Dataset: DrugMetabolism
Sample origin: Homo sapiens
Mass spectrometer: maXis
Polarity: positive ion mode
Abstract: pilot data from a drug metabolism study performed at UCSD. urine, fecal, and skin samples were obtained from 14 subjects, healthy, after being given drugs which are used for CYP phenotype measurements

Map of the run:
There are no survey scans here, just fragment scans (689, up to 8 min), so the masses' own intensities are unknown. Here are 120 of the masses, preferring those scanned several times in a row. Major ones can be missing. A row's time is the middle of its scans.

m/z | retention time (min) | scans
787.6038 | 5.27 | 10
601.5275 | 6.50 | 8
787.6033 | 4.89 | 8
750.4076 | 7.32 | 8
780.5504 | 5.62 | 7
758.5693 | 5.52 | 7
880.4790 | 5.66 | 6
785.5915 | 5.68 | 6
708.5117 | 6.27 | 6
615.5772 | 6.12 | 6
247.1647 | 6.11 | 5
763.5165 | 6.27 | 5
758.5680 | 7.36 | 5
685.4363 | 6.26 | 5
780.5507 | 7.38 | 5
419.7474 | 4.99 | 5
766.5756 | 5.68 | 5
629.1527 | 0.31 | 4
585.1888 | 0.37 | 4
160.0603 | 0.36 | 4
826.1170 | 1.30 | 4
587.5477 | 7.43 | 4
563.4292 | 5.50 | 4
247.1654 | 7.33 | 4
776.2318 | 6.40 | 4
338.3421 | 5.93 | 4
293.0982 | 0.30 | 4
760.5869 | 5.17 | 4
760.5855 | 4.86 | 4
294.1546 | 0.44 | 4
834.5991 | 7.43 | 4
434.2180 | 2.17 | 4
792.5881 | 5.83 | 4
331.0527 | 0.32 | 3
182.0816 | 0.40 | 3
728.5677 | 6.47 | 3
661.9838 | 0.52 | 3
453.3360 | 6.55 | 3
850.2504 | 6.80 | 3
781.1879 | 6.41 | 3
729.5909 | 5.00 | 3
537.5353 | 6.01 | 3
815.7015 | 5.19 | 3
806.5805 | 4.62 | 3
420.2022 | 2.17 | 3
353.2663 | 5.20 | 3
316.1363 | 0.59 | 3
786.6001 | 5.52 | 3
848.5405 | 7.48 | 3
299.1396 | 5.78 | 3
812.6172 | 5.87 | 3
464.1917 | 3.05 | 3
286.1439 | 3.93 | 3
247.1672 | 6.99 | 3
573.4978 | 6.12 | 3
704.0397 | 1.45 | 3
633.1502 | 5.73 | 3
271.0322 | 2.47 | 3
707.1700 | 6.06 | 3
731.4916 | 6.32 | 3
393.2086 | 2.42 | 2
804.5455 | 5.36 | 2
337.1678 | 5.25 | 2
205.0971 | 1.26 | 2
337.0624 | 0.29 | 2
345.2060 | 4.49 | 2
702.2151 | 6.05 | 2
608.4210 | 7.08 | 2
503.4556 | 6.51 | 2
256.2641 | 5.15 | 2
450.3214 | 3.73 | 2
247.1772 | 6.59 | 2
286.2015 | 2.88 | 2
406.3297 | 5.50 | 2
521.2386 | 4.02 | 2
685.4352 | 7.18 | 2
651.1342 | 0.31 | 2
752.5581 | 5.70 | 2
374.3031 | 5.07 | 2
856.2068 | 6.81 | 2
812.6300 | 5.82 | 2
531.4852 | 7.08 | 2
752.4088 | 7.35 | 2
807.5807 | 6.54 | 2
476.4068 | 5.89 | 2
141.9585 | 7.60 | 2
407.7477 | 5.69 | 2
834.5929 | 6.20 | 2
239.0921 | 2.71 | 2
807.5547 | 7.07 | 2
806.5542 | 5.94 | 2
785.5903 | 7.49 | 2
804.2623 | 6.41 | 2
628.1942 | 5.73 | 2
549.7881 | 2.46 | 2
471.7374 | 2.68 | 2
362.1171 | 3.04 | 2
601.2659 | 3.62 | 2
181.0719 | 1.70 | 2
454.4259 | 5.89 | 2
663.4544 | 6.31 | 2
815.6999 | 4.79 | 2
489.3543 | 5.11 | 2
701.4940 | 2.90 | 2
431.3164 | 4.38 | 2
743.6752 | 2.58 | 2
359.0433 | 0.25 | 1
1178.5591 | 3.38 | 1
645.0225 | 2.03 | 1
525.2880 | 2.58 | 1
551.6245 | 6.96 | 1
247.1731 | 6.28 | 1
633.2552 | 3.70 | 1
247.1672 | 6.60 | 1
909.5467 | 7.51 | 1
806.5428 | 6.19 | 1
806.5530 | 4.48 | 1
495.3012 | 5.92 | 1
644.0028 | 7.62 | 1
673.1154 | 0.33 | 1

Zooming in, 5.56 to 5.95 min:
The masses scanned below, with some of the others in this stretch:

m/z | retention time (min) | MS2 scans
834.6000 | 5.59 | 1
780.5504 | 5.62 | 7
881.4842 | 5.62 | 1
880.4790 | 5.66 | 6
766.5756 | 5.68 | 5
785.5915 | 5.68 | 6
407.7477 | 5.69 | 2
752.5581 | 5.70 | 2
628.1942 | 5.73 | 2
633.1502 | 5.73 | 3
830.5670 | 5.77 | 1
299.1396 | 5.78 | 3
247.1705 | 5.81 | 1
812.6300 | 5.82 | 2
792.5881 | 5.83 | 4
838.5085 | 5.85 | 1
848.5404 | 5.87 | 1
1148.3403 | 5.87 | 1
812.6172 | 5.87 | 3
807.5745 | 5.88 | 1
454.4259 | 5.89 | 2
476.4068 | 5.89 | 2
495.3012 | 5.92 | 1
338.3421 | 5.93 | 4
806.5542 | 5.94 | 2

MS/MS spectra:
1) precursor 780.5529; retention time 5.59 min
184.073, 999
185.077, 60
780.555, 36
Likely the lipid PC 36:5 (C44H78NO8P, [M+H]+). A better scan would help confirm this. Estimated probability 0.74.

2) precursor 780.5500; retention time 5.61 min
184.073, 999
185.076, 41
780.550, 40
Likely the lipid PC 36:5 (C44H78NO8P, [M+H]+). A better scan would help confirm this. Estimated probability 0.71.

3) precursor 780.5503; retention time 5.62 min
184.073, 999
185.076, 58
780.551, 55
Fragments are those of a phosphatidylcholine. Mass fits PC 36:5, C44H78NO8P, as [M+H]+. Only the total of carbons and double bonds is known.

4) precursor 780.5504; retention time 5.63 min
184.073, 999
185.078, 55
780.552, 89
Tentative composition C44H79NO8P+. A better scan would help confirm this. Estimated probability 0.69.

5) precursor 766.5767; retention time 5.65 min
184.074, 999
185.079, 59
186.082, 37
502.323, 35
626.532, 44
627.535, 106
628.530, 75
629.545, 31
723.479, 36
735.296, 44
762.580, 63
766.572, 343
[M+H]+ of PC O-36:5, C44H80NO7P (rule-based lipid annotation).
Annotated peaks:
- 627.535 C41H71O4+
- 628.530 C40H70NO4+
- 766.572 C44H81NO7P+ (precursor)

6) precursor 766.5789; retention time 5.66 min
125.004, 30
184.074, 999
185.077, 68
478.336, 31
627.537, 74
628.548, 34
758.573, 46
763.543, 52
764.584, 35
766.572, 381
Tentative composition C44H81NO7P+. Estimated probability 0.80. Class: Glycerophospholipids.
Annotated peaks:
- 627.537 C41H71O4+
- 766.572 C44H81NO7P+ (precursor)

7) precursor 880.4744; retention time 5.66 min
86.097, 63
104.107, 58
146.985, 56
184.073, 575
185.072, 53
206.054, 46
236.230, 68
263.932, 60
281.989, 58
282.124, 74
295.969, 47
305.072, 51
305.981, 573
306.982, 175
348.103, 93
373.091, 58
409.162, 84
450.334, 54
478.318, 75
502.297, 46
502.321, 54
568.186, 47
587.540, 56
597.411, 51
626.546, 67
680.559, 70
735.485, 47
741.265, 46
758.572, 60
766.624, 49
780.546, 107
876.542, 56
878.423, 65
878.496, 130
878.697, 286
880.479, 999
By mass alone: 104.107 C5H14NO+, 86.097 C5H12N+. No confident formula. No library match.

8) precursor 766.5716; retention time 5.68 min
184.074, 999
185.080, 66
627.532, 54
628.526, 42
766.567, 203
[M+H]+ of PC O-36:5, C44H80NO7P (rule-based lipid annotation). Sum composition; the individual chains are not resolved.
Annotated peaks:
- 627.532 C41H71O4+
- 628.526 C40H70NO4+
- 766.567 C44H81NO7P+ (precursor)

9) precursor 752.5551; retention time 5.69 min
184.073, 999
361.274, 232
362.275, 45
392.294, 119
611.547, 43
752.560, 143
The ion is C43H79NO7P+. A better scan would help confirm this. Estimated probability 0.91.
Annotated peaks:
- 361.274 C23H37O3+
- 611.547 C38H76O3P+
- 752.560 C43H79NO7P+ (precursor)

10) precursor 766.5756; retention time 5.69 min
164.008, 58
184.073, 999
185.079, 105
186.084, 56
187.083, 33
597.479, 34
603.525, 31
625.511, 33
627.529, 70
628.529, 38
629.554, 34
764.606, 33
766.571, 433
Level 3: PC O-36:5 | C44H80NO7P | [M+H]+. Only the total of carbons and double bonds is known.
Annotated peaks:
- 184.073 C5H15NO4P+
- 766.571 C44H81NO7P+ (precursor)

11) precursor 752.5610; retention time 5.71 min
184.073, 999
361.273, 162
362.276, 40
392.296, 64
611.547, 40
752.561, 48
The ion is C43H79NO7P+. Estimated probability 0.95.
Annotated peaks:
- 361.273 C23H37O3+
- 611.547 C38H76O3P+
- 752.561 C43H79NO7P+ (precursor)

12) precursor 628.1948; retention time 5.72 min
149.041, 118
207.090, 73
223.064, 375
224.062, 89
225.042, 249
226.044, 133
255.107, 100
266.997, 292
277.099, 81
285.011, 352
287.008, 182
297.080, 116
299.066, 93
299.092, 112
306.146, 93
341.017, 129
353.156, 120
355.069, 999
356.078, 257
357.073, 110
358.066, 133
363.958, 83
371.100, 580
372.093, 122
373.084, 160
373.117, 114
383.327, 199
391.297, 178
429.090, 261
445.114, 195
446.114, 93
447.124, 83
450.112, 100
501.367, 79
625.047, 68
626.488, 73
Reads as siloxane background ion. A better scan would help confirm this. Estimated probability 0.93.

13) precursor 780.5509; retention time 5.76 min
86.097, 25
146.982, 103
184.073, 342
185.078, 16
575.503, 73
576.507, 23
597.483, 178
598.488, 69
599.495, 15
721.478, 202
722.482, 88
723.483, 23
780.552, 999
Tentative composition C42H80NNaO8P+. Estimated probability 0.62.
Annotated peaks:
- 86.097 C5H12N+
- 146.982 C2H5NaO4P+
- 721.478 C39H71NaO8P+ (loss of C3H9N)
- 780.552 C42H80NNaO8P+ (precursor)

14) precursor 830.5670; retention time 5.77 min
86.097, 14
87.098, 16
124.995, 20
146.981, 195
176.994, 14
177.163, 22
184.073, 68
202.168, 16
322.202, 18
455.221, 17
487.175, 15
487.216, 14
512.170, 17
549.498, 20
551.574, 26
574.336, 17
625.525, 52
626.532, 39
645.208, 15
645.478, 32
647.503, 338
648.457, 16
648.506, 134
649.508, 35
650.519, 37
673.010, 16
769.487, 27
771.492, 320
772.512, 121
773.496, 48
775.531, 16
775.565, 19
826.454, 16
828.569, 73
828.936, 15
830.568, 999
Likely the lipid PC O-38:6;O (C46H82NO8P, [M+Na]+). Estimated probability 0.74.
Annotated peaks:
- 86.097 C5H12N+
- 146.981 C2H5NaO4P+
- 177.163 C13H21+
- 487.216 C25H37NaO6P+
- 551.574 C37H75O2+
- 771.492 C43H73NaO8P+ (loss of C3H9N)
- 830.568 C46H82NNaO8P+ (precursor)

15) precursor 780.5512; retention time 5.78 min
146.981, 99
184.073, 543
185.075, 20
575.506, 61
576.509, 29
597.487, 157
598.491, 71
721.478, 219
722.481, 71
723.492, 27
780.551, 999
Tentative composition C42H80NNaO8P+. Estimated probability 0.62.
Annotated peaks:
- 146.981 C2H5NaO4P+
- 575.506 C37H67O4+
- 721.478 C39H71NaO8P+ (loss of C3H9N)
- 723.492 C39H73NaO8P+ (loss of C3H7N)
- 780.551 C42H80NNaO8P+ (precursor)

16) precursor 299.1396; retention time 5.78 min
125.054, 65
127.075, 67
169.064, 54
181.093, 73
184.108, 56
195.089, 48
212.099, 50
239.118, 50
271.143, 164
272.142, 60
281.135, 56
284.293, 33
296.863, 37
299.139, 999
Tentative composition C17H19N2O3+. A better scan would help confirm this.

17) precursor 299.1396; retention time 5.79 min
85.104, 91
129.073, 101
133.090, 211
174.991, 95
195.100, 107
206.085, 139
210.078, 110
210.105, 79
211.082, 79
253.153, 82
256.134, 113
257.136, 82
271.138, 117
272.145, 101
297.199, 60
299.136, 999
Tentative composition C17H19N2O3+. A better scan would help confirm this.

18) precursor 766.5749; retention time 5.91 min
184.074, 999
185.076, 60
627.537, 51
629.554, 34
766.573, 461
[M+H]+ of PC O-36:5, C44H80NO7P (rule-based lipid annotation). Only the total of carbons and double bonds is known.
Annotated peaks:
- 627.537 C41H71O4+
- 766.573 C44H81NO7P+ (precursor)

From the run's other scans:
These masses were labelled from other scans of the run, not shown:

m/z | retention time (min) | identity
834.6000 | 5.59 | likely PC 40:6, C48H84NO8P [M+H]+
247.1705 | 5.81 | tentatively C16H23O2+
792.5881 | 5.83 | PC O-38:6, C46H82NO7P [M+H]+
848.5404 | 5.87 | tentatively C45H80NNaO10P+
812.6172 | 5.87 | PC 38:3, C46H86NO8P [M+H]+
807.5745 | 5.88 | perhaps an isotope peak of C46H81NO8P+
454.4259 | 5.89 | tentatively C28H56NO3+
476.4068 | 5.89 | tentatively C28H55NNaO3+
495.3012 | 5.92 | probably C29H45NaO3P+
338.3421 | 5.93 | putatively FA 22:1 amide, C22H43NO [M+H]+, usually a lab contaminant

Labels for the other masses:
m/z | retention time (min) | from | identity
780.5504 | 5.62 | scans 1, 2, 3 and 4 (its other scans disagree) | likely PC 36:5, C44H78NO8P [M+H]+
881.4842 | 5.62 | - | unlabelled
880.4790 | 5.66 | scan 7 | unlabelled
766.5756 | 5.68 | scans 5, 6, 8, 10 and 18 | PC O-36:5, C44H80NO7P [M+H]+
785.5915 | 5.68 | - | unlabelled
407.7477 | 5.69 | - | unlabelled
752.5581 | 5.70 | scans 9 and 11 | probably C43H79NO7P+
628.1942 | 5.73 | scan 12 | probably a siloxane background ion
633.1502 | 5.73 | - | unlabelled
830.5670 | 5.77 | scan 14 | likely PC O-38:6;O, C46H82NO8P [M+Na]+
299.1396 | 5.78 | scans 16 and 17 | tentatively C17H19N2O3+
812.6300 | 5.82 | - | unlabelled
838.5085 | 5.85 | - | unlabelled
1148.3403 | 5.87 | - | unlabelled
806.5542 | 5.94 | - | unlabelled